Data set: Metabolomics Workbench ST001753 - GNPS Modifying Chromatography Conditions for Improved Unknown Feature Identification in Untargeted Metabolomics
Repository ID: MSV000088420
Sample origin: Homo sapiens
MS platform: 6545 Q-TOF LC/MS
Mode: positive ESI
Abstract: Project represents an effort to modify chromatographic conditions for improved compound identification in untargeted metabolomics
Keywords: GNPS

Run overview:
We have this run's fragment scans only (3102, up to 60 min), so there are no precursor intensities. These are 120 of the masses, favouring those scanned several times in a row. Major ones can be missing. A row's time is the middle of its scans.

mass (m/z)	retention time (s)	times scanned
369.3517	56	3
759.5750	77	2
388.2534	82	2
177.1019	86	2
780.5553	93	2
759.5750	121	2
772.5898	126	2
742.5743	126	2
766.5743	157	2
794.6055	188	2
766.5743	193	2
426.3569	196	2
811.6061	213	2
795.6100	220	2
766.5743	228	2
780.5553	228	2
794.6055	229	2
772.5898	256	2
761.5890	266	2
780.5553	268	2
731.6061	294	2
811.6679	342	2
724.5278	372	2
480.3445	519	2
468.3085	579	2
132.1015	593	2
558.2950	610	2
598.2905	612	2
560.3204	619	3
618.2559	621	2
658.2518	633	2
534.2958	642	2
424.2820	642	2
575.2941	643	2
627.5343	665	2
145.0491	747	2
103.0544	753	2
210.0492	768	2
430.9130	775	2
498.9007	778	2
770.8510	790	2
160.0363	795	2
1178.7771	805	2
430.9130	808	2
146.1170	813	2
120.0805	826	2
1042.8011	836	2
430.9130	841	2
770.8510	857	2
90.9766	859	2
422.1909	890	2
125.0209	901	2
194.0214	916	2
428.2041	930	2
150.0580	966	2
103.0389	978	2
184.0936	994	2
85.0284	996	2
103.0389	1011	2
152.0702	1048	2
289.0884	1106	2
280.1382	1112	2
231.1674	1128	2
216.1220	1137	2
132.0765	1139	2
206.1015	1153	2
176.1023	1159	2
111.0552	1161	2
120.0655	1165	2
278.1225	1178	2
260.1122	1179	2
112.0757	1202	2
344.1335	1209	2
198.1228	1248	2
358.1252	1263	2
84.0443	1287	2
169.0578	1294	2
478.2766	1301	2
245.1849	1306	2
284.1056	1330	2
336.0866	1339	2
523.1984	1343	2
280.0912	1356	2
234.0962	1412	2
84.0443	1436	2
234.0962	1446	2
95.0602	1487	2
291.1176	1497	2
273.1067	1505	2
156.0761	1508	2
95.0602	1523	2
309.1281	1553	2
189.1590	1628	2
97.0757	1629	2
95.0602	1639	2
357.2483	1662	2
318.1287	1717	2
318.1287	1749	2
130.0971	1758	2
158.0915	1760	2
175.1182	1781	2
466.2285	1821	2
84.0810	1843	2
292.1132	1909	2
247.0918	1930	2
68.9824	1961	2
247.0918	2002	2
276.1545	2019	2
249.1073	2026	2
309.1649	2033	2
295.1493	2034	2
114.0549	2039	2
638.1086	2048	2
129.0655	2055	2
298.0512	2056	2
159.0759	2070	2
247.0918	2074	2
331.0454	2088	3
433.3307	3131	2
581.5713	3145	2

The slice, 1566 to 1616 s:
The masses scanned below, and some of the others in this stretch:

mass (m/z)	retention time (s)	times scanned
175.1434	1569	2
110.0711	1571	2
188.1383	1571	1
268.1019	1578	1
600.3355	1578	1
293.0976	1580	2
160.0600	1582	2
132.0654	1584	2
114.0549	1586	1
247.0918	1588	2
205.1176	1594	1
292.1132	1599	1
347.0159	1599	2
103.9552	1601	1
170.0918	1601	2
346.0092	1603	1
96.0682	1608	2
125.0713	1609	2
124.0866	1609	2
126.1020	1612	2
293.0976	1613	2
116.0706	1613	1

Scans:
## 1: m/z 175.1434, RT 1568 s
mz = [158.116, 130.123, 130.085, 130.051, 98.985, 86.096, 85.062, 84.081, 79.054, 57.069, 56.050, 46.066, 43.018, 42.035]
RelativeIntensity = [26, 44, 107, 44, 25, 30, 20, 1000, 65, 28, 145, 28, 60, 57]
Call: Losses: C2H7N (dimethylamine or ethylamine) to 130.085. Level 3: C8H18N2O2 | [M+H]+ | N6,N6-Dimethyllysine or isomer | CN(C)CCCCC(N)C(=O)O. (Carboxylic acids and derivatives)

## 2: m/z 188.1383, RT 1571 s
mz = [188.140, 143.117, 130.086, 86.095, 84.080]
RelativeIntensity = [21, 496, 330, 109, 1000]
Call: Assigned product ions: 143.117 C7H15N2O+, 130.086 C6H12NO2+, 86.095 C5H12N+, 84.080 C5H10N+. Tentatively NIL, CC(=N)NCCCCC(N)C(=O)O (C8H17N3O2, [M+H]+). Class: Carboxylic acids and derivatives.
Ranked candidates for C8H17N3O2 [M+H]+: NIL, CC(=N)NCCCCC(N)C(=O)O 0.60; other 0.40

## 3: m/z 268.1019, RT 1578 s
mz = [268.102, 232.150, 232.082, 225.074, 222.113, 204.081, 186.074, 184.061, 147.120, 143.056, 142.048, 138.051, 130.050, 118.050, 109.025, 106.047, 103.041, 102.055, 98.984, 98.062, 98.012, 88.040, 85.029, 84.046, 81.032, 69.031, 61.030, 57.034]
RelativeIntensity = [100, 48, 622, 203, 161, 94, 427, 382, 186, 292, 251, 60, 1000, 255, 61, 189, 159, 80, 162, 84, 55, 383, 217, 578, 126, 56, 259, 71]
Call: Peaks explained: 232.082 C9H14NO6+, 130.050 C5H8NO3+, 84.046 C4H6NO+. Ion C9H18NO8+, likely [M+H]+ of C9H17NO8; structure open.
Ranked candidates for C9H17NO8 [M+H]+: Neuraminic acid, NC1C(O)CC(O)(C(=O)O)OC1C(O)C(O)CO 0.46; 5-amino-4,6,7,8,9-pentahydroxy-2-oxononanoic acid, NC(C(O)CC(=O)C(=O)O)C(O)C(O)C(O)CO 0.05; other 0.49

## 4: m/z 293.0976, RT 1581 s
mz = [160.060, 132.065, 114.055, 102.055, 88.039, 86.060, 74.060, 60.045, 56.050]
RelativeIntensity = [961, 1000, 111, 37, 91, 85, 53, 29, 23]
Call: Fragment formulas: 160.060 C6H10NO4+, 132.065 C5H10NO3+, 114.055 C5H8NO2+, 88.039 C3H6NO2+, 86.060 C4H8NO+, 74.060 C3H8NO+. Putatively EDTA (C10H16N2O8, [M+H]+): O=C(O)CN(CCN(CC(=O)O)CC(=O)O)CC(=O)O

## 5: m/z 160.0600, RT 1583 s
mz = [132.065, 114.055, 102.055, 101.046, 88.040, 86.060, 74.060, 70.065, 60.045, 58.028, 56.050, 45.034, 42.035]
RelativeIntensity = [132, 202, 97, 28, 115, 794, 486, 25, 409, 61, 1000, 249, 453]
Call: Fragments: 86.060 C4H8NO+, 74.060 C3H8NO+, 56.050 C3H6N+, 42.035 C2H4N+. The ion is C6H10NO4+. Class: Carboxylic acids and derivatives.

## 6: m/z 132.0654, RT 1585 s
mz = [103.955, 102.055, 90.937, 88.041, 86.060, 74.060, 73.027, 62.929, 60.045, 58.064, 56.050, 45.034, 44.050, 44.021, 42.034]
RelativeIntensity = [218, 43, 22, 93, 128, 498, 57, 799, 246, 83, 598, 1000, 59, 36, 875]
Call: Fragments: 45.034 C2H5O+, 42.034 C2H4N+. Ion C5H10NO3+, likely [M+H]+ of C5H9NO3; structure open.

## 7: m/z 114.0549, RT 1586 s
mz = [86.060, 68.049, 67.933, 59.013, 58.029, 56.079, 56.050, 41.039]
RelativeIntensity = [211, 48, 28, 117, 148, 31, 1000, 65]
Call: Peaks explained: 86.060 C4H8NO+, 56.050 C3H6N+. Ion C5H8NO2+, likely [M+H]+ of C5H7NO2; structure open.
Ranked candidates for C5H7NO2 [M+H]+: N-Methylsuccinimide, CN1C(=O)CCC1=O 0.18; 2-ethylidene-1,3-oxazolidin-4-one, CC=C1NC(=O)CO1 0.03; other 0.79

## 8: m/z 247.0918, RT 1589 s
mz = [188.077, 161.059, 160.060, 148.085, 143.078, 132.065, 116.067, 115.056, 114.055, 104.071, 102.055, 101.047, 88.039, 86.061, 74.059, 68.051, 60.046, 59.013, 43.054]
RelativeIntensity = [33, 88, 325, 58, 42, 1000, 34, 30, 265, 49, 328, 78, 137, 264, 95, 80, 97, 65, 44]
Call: The ion is C9H15N2O6+. Class: Carboxylic acids and derivatives.
Ranked candidates: O=C(O)CN(CO)CCN(CC(=O)O)CC(=O)O as [M+H-H2O]+ 0.17; C=[N+](CCN(CC(=O)O)CC(=O)O)CC(=O)O as [M]+ 0.06; other 0.77

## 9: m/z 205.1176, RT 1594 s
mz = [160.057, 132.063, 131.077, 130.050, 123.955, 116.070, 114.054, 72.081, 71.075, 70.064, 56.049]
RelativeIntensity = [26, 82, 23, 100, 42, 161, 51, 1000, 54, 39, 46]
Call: Fragments: 130.050 C5H8NO3+, 116.070 C5H10NO2+, 114.054 C5H8NO2+, 72.081 C4H10N+, 56.049 C3H6N+. Ion C8H17N2O4+, likely [M+H]+ of C8H16N2O4; structure open. Class: Carboxylic acids and derivatives.

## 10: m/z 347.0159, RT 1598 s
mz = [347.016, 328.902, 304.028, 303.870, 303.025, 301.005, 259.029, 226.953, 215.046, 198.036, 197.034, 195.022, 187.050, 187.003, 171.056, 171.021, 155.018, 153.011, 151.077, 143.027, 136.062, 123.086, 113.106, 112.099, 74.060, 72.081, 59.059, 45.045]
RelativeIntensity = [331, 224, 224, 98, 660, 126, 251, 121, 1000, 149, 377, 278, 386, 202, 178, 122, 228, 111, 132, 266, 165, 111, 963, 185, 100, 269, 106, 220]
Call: Mass differences fit CO2 to 303.025. Fragments with one fitting formula: 74.060 C3H8NO+, 72.081 C4H10N+, 59.059 C2H7N2+.

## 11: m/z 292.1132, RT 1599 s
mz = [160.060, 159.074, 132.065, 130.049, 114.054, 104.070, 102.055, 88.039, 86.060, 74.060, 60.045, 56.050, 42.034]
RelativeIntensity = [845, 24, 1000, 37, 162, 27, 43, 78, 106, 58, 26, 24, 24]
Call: Fragment formulas: 160.060 C6H10NO4+, 132.065 C5H10NO3+, 114.054 C5H8NO2+, 88.039 C3H6NO2+, 86.060 C4H8NO+, 74.060 C3H8NO+. Tentatively NC(=O)CN(CCN(CC(=O)O)CC(=O)O)CC(=O)O or a related isomer (C10H17N3O7, [M+H]+).
Ranked candidates for C10H17N3O7 [M+H]+: NC(=O)CN(CCN(CC(=O)O)CC(=O)O)CC(=O)O 0.40; other 0.60

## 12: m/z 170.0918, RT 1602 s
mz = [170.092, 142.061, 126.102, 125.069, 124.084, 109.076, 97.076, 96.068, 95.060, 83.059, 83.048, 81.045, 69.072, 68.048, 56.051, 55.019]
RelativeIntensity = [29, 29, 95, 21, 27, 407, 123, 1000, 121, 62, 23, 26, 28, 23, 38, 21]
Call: Peaks explained: 109.076 C6H9N2+, 97.076 C5H9N2+, 95.060 C5H7N2+. Level 2: 3-methylhistidine | C7H11N3O2 | [M+H]+ | C(N)(Cc1cncn1C)C(=O)O Ambiguous: 1-Methyl-L-histidine (Cn1cnc(CC(N)C(=O)O)c1) fits too. Compound class: Carboxylic acids and derivatives.

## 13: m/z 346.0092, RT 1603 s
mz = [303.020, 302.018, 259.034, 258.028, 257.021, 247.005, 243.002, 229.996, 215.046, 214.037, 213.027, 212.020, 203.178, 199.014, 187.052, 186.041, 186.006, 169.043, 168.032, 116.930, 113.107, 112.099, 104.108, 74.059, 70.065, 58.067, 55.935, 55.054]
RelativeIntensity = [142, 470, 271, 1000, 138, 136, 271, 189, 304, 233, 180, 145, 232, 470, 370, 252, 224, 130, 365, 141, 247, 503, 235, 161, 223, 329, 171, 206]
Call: Mass differences fit CO2 to 302.018. Fragments with one fitting formula: 113.107 C6H13N2+, 104.108 C5H14NO+, 70.065 C4H8N+, 58.067 C3H8N+, 55.054 C4H7+.

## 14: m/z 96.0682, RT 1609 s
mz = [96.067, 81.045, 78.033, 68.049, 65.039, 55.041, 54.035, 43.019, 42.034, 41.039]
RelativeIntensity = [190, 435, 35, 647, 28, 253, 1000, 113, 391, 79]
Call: Fragments with one fitting formula: 81.045 C4H5N2+, 54.035 C3H4N+, 42.034 C2H4N+, 41.039 C3H5+.

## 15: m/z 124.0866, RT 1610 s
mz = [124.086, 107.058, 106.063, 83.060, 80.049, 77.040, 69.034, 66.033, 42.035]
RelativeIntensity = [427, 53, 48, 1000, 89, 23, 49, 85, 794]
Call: Fragment formulas: 83.060 C4H7N2+, 42.035 C2H4N+. The ion is C6H10N3+.

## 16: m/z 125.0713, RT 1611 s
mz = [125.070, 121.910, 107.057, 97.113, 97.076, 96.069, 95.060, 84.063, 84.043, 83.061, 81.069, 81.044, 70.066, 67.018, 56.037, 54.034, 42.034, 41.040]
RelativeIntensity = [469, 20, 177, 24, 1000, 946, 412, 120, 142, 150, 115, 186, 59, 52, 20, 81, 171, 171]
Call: Fragments: 97.076 C5H9N2+, 95.060 C5H7N2+. Ion C6H9N2O+, likely [M+H]+ of C6H8N2O; structure open.
Ranked candidates for C6H8N2O [M+H]+: 2-(3-methylimidazol-4-yl)acetaldehyde, Cn1cncc1CC=O 0.07; Cn1cnc(CC=O)c1 0.07; other 0.86

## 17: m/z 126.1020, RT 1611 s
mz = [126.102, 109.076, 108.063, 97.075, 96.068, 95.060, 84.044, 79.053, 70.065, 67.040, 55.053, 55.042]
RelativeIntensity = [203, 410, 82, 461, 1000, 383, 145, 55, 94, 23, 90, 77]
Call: Fragment formulas: 109.076 C6H9N2+, 97.075 C5H9N2+, 95.060 C5H7N2+, 70.065 C4H8N+, 55.053 C4H7+. Ion C6H12N3+, likely [M+H]+ of C6H11N3; structure open. Class: Azoles.
Ranked candidates for C6H11N3 [M+H]+: 3-methylhistamine, Cn1cncc1CCN 0.28; 1-Methylhistamine, Cn1cnc(CCN)c1 0.05; other 0.67

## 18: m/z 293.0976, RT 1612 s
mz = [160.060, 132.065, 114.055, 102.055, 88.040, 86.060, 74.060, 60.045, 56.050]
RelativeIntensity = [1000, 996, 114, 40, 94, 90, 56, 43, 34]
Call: Fragment formulas: 160.060 C6H10NO4+, 132.065 C5H10NO3+, 114.055 C5H8NO2+. EDTA, C10H16N2O8, [M+H]+, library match (level 2). SMILES O=C(O)CN(CCN(CC(=O)O)CC(=O)O)CC(=O)O

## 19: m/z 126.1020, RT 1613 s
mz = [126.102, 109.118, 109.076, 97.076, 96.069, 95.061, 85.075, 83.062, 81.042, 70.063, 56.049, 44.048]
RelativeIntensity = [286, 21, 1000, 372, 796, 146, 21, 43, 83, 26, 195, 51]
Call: Assigned product ions: 109.076 C6H9N2+, 97.076 C5H9N2+, 95.061 C5H7N2+, 83.062 C4H7N2+, 56.049 C3H6N+, 44.048 C2H6N+. Ion C6H12N3+, likely [M+H]+ of C6H11N3; structure open.
Ranked candidates for C6H11N3 [M+H]+: 3-methylhistamine, Cn1cncc1CCN 0.28; 1-Methylhistamine, Cn1cnc(CCN)c1 0.05; other 0.67

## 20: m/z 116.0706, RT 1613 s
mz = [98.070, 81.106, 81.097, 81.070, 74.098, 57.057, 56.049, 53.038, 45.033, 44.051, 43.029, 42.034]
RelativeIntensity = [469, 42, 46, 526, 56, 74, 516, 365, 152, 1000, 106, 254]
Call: Peaks explained: 56.049 C3H6N+, 53.038 C4H5+, 45.033 C2H5O+, 44.051 C2H6N+, 42.034 C2H4N+. Ion C5H10NO2+, likely [M+H]+ of C5H9NO2; structure open.

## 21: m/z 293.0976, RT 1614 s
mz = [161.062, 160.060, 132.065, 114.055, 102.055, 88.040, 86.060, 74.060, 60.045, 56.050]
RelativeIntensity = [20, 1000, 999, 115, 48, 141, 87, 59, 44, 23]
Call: Peaks explained: 160.060 C6H10NO4+, 132.065 C5H10NO3+, 114.055 C5H8NO2+, 88.040 C3H6NO2+. Neutral formula C10H16N2O8 ([M+H]+); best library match EDTA, SMILES O=C(O)CN(CCN(CC(=O)O)CC(=O)O)CC(=O)O.

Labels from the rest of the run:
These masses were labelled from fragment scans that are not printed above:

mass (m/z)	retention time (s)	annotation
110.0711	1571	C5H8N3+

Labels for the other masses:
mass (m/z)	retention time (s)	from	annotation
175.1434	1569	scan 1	tentatively N6,N6-Dimethyllysine or an isomer, C8H18N2O2 [M+H]+
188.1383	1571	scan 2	tentatively NIL, C8H17N3O2 [M+H]+
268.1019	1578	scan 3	probably C9H17NO8 [M+H]+
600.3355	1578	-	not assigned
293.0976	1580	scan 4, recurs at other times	putatively EDTA, C10H16N2O8 [M+H]+, usually a lab contaminant (perhaps background, or a peak's tail)
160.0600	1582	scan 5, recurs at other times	C6H10NO4+ (perhaps background, or a peak's tail)
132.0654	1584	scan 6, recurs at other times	probably C5H9NO3 [M+H]+ (perhaps background, or a peak's tail)
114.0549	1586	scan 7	probably C5H7NO2 [M+H]+
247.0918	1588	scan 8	C9H15N2O6+
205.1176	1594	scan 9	probably C8H16N2O4 [M+H]+
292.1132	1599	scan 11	tentatively NC(=O)CN(CCN(CC(=O)O)CC(=O)O)CC(=O)O or an isomer, C10H17N3O7 [M+H]+, usually a lab contaminant
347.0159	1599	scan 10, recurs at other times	not assigned (perhaps background, or a peak's tail)
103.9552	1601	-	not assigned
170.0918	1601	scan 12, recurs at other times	putatively 3-methylhistidine or an isomer, C7H11N3O2 [M+H]+ (perhaps background, or a peak's tail)
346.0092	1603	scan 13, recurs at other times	not assigned (perhaps background, or a peak's tail)
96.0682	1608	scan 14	not assigned
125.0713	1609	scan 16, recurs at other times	probably C6H8N2O [M+H]+ (perhaps background, or a peak's tail)
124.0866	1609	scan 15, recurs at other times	C6H10N3+ (perhaps background, or a peak's tail)
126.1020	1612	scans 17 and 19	probably C6H11N3 [M+H]+
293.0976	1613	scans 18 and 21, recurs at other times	putatively EDTA, C10H16N2O8 [M+H]+, usually a lab contaminant (perhaps background, or a peak's tail)
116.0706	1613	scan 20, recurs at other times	probably C5H9NO2 [M+H]+ (perhaps background, or a peak's tail)